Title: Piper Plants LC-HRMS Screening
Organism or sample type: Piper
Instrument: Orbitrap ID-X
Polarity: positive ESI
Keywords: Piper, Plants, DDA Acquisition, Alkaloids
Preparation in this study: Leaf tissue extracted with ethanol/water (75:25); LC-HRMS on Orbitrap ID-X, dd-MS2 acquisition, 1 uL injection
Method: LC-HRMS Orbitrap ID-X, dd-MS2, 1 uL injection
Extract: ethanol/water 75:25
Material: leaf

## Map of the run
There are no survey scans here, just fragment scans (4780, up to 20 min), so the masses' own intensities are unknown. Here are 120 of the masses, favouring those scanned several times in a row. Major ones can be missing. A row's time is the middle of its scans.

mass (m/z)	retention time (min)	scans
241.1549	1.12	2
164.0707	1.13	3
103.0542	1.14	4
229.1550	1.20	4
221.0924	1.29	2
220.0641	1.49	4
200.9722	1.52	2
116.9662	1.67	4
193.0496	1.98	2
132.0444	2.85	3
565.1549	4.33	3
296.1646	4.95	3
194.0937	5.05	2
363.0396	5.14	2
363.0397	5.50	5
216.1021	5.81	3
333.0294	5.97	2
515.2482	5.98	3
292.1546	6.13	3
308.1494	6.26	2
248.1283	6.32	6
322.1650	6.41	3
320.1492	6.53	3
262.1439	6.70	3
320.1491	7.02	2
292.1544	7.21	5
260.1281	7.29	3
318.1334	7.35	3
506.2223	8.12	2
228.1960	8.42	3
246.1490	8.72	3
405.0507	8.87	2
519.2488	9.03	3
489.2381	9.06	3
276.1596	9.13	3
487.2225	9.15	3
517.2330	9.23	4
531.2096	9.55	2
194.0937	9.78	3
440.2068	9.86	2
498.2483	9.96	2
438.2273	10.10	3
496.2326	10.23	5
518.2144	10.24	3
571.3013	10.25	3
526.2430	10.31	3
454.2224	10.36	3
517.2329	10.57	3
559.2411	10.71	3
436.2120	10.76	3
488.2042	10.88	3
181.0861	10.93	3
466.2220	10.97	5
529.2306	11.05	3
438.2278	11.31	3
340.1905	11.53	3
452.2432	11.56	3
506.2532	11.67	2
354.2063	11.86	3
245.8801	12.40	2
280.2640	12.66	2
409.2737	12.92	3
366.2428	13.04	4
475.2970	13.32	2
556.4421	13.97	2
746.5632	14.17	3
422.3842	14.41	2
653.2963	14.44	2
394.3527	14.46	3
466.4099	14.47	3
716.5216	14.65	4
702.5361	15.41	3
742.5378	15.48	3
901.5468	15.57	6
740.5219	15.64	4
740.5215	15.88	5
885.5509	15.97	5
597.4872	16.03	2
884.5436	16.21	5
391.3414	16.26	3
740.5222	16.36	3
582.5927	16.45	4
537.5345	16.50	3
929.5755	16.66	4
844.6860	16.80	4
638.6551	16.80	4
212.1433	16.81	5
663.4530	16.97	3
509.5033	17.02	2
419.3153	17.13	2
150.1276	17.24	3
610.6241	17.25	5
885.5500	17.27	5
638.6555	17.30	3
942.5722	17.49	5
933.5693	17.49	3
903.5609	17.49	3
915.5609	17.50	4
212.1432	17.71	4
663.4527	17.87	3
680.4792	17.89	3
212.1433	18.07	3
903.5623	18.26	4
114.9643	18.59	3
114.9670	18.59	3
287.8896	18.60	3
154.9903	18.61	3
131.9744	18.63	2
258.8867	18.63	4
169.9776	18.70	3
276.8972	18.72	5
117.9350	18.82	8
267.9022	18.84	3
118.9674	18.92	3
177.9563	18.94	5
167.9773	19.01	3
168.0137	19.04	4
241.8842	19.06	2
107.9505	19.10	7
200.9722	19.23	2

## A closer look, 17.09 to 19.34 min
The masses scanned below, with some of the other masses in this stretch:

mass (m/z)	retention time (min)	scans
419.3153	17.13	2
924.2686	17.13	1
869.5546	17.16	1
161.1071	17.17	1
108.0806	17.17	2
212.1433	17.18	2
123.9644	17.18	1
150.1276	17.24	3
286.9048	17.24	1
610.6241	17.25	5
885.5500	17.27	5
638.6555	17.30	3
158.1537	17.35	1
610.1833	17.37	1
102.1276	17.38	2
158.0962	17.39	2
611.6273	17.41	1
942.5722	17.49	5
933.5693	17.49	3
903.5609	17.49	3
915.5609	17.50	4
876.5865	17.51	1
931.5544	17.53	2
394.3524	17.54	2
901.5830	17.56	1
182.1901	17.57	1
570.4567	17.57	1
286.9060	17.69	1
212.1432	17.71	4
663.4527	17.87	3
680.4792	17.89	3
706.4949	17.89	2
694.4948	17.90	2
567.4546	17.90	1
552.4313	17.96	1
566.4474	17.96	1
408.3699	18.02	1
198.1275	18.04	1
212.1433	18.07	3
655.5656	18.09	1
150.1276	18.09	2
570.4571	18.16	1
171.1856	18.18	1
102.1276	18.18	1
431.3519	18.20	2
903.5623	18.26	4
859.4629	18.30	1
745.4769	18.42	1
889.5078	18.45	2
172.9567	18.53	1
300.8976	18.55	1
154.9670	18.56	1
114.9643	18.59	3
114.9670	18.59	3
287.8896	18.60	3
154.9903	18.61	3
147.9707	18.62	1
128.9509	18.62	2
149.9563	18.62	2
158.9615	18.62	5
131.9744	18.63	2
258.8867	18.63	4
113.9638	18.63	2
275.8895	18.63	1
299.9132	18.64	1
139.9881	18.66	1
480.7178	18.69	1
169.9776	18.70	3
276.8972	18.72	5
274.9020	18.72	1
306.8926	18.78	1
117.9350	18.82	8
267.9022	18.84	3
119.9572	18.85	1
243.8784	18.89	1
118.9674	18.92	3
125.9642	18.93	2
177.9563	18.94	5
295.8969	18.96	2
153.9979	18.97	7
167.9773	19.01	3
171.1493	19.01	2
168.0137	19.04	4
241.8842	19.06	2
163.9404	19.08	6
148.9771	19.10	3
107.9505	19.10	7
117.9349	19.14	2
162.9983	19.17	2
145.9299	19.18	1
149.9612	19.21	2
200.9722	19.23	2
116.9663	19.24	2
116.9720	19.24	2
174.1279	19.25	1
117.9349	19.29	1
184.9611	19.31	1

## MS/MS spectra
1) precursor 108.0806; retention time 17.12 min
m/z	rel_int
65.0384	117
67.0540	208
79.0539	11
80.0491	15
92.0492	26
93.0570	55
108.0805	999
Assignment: Composition C7H10N+; not identified further.
Fragment ions: m/z 108.0805 C7H10N+ precursor; m/z 93.0570 C6H7N+•; m/z 92.0492 C6H6N+ (CH4 lost); m/z 80.0491 C5H6N+ (C2H4 lost); m/z 79.0539 C6H7+ (CH3N lost); m/z 67.0540 C5H7+ (C2H3N lost); m/z 65.0384 C5H5+ (C2H5N lost)

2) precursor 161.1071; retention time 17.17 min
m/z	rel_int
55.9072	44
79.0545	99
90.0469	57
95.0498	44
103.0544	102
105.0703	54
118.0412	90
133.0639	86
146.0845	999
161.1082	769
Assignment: Ion formula probably C10H13N2+. This spectrum alone may not be enough to confirm it.
Fragment ions: m/z 161.1082 C10H13N2+ precursor; m/z 146.0845 C9H10N2+•; m/z 105.0703 C8H9+ (C2H4N2 lost); m/z 103.0544 C8H7+ (C2H6N2 lost); m/z 79.0545 C6H7+ (C4H6N2 lost)
Candidates for C10H12N2 [M+H]+, with the chance of each: 0.20 tolazoline, c1ccc(CC2=NCCN2)cc1; 0.80 not listed

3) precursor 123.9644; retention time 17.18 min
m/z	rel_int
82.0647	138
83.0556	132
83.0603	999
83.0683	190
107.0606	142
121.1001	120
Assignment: Not annotated.

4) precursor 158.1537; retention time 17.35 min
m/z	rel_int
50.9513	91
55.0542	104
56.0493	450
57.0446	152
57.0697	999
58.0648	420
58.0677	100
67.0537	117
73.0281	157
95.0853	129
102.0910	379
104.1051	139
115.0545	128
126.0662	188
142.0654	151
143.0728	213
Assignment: Ion C9H20NO+, likely [M+H]+ of C9H19NO; structure open.
Fragment ions: m/z 102.0910 C5H12NO+ (C4H8 lost); m/z 95.0853 C7H11+; m/z 67.0537 C5H7+; m/z 58.0648 C3H8N+; m/z 57.0697 C4H9+; m/z 56.0493 C3H6N+; m/z 55.0542 C4H7+

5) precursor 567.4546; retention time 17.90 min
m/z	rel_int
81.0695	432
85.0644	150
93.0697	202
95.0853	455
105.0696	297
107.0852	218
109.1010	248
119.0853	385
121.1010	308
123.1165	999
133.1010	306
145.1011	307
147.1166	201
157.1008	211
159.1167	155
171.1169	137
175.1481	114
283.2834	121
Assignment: By mass alone: 171.1169 C13H15+, 159.1167 C12H15+, 157.1008 C12H13+, 147.1166 C11H15+, 145.1011 C11H13+, 133.1010 C10H13+, 123.1165 C9H15+, 121.1010 C9H13+, 119.0853 C9H11+, 109.1010 C8H13+, 107.0852 C8H11+, 105.0696 C8H9+, 95.0853 C7H11+, 93.0697 C7H9+, 85.0644 C5H9O+, 81.0695 C6H9+. Candidate ion formulas, none certain: C41H59O+, score 0.41.

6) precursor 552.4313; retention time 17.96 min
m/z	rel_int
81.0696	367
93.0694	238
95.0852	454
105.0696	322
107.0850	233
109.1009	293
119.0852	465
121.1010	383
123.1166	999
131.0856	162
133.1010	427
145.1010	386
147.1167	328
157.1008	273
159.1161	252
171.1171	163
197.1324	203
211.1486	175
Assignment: By mass alone: 171.1171 C13H15+, 159.1161 C12H15+, 157.1008 C12H13+, 147.1167 C11H15+, 145.1010 C11H13+, 133.1010 C10H13+, 131.0856 C10H11+, 123.1166 C9H15+, 121.1010 C9H13+, 119.0852 C9H11+, 109.1009 C8H13+, 107.0850 C8H11+, 105.0696 C8H9+, 95.0852 C7H11+, 93.0694 C7H9+, 81.0696 C6H9+. Candidate ion formulas, none certain: C38H54N3+, score 0.15.

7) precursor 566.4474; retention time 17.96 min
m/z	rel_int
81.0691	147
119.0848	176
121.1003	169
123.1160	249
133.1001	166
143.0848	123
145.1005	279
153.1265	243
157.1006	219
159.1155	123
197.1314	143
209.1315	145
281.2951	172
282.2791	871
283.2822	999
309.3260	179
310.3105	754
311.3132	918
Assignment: By mass alone: 157.1006 C12H13+, 145.1005 C11H13+, 143.0848 C11H11+, 119.0848 C9H11+.

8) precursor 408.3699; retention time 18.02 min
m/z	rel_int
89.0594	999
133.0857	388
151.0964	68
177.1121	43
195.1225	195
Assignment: [M+NH4]+ of C22H46O5; a weak lead is 2-[2-[2-(2-tetradecoxyethoxy)ethoxy]ethoxy]ethanol, CCCCCCCCCCCCCCOCCOCCOCCOCCO or something close to it. Class: Organooxygen compounds.
Fragment ions: m/z 195.1225 C8H19O5+; m/z 151.0964 C6H15O4+

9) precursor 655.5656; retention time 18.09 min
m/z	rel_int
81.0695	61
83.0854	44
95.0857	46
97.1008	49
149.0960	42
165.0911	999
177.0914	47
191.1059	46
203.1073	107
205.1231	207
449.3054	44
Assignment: Ion formula probably C43H75O4+.
Fragment ions: m/z 203.1073 C13H15O2+; m/z 191.1059 C12H15O2+; m/z 177.0914 C11H13O2+; m/z 165.0911 C10H13O2+; m/z 149.0960 C10H13O+; m/z 97.1008 C7H13+; m/z 95.0857 C7H11+; m/z 83.0854 C6H11+; m/z 81.0695 C6H9+

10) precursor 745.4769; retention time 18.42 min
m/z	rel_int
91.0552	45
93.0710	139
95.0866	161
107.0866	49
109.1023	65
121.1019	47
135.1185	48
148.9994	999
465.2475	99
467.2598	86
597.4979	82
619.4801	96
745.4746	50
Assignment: Ion formula probably C41H71NaO8P+. Another ion of the same compound would help confirm this.
Fragment ions: m/z 745.4746 C41H71NaO8P+ precursor; m/z 121.1019 C9H13+

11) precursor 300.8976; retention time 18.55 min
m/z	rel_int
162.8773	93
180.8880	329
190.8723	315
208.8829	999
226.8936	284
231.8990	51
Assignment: Likely inorganic or metal-containing ion.

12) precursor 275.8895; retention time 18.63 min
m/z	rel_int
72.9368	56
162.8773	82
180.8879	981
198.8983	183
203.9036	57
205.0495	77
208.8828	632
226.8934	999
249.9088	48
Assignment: Likely inorganic or metal-containing ion.

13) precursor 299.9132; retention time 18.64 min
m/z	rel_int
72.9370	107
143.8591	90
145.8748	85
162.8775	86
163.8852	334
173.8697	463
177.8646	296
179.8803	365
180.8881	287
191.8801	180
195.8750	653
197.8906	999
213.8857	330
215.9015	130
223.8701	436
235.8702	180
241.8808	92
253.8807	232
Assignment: Likely inorganic or metal-containing ion.

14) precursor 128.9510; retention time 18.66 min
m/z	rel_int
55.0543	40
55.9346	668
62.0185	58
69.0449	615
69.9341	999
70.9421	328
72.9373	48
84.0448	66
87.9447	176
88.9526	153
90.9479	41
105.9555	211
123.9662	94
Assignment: Likely inorganic or metal-containing ion.

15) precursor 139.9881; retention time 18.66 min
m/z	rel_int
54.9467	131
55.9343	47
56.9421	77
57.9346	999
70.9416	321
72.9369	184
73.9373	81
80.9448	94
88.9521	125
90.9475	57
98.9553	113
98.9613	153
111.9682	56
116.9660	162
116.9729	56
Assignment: Likely inorganic or metal-containing ion.

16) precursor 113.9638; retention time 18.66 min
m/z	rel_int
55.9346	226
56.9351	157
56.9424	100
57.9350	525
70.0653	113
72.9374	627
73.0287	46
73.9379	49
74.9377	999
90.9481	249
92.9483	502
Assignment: Likely inorganic or metal-containing ion.

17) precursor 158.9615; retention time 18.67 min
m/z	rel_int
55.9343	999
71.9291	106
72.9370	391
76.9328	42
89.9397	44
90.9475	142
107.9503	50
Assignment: Likely salt cluster ion.

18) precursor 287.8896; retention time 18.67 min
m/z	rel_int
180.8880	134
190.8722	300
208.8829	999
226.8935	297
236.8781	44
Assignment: Likely inorganic or metal-containing ion. A better scan would help confirm this.

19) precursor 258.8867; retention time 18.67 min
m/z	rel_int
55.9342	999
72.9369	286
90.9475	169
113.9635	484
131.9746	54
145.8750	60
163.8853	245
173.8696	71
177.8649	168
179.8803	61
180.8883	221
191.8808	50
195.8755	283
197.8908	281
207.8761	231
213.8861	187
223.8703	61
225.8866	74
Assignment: Probably not a sample metabolite as such: iron adduct ion, FeC5HNO6S+.

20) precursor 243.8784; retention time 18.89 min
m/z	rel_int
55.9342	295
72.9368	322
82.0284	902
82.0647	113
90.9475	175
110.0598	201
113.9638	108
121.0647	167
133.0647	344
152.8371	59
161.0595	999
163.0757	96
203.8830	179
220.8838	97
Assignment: Unassigned.

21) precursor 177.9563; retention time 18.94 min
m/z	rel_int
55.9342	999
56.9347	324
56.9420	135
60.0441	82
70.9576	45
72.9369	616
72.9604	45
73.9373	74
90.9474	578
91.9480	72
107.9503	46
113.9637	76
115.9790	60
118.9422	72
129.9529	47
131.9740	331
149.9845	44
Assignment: Likely inorganic or metal-containing ion.

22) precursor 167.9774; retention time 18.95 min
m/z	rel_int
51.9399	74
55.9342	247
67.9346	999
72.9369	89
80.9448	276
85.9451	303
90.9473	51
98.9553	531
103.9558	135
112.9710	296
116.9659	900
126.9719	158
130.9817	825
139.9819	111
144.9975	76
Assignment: Likely inorganic or metal-containing ion.

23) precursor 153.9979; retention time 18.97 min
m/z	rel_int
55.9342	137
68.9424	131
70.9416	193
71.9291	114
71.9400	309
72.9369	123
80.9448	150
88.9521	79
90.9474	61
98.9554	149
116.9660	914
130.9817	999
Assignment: Likely inorganic or metal-containing ion.

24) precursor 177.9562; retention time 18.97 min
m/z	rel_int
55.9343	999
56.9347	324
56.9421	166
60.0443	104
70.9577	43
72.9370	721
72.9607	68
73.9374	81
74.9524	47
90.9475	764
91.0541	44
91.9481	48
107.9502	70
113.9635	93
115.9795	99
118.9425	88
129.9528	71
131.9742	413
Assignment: Likely inorganic or metal-containing ion.

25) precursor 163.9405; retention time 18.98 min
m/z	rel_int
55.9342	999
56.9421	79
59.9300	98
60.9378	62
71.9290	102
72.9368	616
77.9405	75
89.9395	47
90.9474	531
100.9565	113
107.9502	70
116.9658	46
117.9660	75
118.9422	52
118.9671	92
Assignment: Likely inorganic or metal-containing ion.

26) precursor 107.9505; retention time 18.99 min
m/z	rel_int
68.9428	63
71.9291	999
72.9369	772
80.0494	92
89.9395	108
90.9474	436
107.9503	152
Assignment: Likely inorganic or metal-containing ion.

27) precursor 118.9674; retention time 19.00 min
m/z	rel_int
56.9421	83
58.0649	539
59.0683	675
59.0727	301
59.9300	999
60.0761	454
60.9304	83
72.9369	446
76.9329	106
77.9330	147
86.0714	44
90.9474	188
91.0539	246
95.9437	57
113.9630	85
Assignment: Not annotated.

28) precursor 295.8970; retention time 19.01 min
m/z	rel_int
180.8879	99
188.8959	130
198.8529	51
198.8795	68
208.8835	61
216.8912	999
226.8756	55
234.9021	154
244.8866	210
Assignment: Likely inorganic or metal-containing ion.

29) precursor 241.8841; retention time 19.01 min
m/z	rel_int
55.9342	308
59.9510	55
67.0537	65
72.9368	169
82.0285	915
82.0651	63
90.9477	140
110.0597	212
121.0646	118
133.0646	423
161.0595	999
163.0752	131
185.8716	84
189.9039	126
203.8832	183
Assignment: Likely inorganic or metal-containing ion. A better scan would help confirm this.

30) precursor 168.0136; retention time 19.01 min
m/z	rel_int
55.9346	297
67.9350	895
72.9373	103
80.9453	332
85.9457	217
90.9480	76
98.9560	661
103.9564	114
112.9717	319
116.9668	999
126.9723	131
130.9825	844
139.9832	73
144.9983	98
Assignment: Likely inorganic or metal-containing ion.

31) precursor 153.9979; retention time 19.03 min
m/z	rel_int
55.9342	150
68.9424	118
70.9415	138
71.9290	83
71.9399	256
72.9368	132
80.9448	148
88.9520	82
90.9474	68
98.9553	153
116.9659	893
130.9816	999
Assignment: Likely inorganic or metal-containing ion.

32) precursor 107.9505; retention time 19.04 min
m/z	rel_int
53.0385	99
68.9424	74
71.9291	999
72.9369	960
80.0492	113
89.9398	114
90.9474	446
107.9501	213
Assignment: Likely inorganic or metal-containing ion.

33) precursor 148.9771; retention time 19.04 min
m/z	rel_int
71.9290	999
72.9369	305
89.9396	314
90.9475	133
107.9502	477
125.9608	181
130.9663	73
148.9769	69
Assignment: Likely inorganic or metal-containing ion.

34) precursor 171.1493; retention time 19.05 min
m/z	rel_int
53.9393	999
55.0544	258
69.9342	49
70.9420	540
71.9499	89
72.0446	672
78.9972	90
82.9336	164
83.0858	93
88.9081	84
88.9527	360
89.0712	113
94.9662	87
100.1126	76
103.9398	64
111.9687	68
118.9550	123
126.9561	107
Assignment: Ion formula probably C9H19N2O+. This spectrum alone may not be enough to confirm it. Some main peaks are unassigned, so the spectrum may be mixed.

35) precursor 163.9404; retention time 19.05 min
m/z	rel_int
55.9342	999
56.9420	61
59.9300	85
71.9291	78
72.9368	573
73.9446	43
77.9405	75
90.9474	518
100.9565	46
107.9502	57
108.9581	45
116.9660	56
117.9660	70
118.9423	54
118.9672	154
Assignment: Likely inorganic or metal-containing ion.

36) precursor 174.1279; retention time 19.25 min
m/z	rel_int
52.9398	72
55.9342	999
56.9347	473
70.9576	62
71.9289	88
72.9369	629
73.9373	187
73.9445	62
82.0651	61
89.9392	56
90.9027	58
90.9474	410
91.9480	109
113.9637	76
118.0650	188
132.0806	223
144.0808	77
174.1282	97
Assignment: Ion formula probably C12H16N+. This spectrum alone may not be enough to confirm it. Some main peaks are unassigned, so the spectrum may be mixed.

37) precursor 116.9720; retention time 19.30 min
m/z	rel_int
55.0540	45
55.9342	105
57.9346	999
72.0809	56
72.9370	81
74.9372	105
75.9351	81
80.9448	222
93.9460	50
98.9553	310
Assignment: Likely inorganic or metal-containing ion.

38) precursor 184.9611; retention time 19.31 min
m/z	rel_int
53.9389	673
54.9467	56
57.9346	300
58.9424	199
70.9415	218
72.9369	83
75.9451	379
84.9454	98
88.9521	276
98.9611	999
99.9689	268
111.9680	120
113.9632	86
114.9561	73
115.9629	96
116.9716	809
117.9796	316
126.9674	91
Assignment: Likely inorganic or metal-containing ion.

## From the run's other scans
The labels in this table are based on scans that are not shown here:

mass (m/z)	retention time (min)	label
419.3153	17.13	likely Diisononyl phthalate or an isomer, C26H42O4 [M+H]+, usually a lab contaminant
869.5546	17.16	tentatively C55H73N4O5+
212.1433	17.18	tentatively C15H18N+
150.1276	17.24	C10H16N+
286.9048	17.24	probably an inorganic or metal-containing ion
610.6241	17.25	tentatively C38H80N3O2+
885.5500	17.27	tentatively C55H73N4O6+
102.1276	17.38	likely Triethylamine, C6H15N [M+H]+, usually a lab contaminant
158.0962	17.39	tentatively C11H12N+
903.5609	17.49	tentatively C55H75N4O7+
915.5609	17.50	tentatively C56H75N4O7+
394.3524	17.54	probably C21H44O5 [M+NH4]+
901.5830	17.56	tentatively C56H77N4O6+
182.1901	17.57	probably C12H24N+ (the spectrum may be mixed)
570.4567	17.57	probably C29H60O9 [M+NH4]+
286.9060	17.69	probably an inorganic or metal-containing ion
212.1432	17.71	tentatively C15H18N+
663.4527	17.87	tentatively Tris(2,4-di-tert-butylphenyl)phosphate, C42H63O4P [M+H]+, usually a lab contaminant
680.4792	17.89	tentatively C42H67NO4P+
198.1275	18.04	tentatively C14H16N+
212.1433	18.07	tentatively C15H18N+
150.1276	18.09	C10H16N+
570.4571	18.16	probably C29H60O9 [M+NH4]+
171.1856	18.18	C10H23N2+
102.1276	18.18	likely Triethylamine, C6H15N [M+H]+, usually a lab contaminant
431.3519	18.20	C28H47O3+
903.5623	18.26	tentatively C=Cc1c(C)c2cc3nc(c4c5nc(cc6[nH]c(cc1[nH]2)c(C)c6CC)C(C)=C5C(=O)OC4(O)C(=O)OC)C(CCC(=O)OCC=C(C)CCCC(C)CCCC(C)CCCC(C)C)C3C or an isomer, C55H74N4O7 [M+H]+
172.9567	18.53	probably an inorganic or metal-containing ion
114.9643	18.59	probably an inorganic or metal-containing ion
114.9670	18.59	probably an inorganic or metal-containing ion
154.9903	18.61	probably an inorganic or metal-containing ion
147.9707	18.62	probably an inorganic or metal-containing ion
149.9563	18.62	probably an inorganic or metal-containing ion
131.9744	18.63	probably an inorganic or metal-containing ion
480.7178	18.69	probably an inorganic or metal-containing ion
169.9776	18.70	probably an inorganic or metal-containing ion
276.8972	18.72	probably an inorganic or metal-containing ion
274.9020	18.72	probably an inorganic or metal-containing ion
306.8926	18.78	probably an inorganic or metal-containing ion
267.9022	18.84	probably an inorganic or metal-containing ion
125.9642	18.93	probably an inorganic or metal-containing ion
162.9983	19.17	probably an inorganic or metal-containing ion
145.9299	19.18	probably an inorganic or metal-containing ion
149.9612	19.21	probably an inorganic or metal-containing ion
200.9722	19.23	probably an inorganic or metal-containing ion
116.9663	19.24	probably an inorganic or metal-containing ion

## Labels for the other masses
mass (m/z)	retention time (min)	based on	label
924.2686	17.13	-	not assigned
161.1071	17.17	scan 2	tentatively C10H13N2+
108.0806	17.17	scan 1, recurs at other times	C7H10N+ (perhaps background, or a peak's tail)
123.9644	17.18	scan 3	not assigned
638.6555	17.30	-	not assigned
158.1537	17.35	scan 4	probably C9H19NO [M+H]+
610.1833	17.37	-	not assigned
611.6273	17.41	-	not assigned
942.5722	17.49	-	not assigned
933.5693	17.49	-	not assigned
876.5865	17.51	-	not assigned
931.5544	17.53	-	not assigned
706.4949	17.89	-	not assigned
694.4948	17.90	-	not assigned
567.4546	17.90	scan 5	not assigned
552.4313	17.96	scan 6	not assigned
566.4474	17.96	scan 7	not assigned
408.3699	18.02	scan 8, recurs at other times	tentatively 2-[2-[2-(2-tetradecoxyethoxy)ethoxy]ethoxy]ethanol or an isomer, C22H46O5 [M+NH4]+, usually a lab contaminant (perhaps background, or a peak's tail)
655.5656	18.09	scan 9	tentatively C43H75O4+
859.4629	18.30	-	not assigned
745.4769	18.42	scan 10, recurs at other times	tentatively C41H71NaO8P+ (perhaps background, or a peak's tail)
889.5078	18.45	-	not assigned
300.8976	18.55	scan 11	probably an inorganic or metal-containing ion
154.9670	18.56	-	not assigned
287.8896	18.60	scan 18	probably an inorganic or metal-containing ion
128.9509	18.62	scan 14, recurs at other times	probably an inorganic or metal-containing ion (perhaps background, or a peak's tail)
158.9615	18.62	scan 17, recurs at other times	probably a salt cluster ion (perhaps background, or a peak's tail)
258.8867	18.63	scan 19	probably an iron adduct ion
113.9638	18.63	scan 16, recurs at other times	probably an inorganic or metal-containing ion (perhaps background, or a peak's tail)
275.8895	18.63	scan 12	probably an inorganic or metal-containing ion
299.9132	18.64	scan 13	probably an inorganic or metal-containing ion
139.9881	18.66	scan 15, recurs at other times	probably an inorganic or metal-containing ion (perhaps background, or a peak's tail)
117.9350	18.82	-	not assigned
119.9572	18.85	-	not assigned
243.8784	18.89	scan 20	not assigned
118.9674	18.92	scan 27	not assigned
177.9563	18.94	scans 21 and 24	probably an inorganic or metal-containing ion
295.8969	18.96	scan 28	probably an inorganic or metal-containing ion
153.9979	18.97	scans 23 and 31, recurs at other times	probably an inorganic or metal-containing ion (perhaps background, or a peak's tail)
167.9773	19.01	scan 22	probably an inorganic or metal-containing ion
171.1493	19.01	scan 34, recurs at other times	tentatively C9H19N2O+ (the spectrum may be mixed) (perhaps background, or a peak's tail)
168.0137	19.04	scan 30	probably an inorganic or metal-containing ion
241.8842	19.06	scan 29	probably an inorganic or metal-containing ion
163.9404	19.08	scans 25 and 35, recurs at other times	probably an inorganic or metal-containing ion (perhaps background, or a peak's tail)
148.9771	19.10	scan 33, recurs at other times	probably an inorganic or metal-containing ion (perhaps background, or a peak's tail)
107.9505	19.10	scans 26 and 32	probably an inorganic or metal-containing ion
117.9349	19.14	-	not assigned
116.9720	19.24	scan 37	probably an inorganic or metal-containing ion
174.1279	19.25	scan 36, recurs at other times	tentatively C12H16N+ (the spectrum may be mixed) (perhaps background, or a peak's tail)
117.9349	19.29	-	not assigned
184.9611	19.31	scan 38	probably an inorganic or metal-containing ion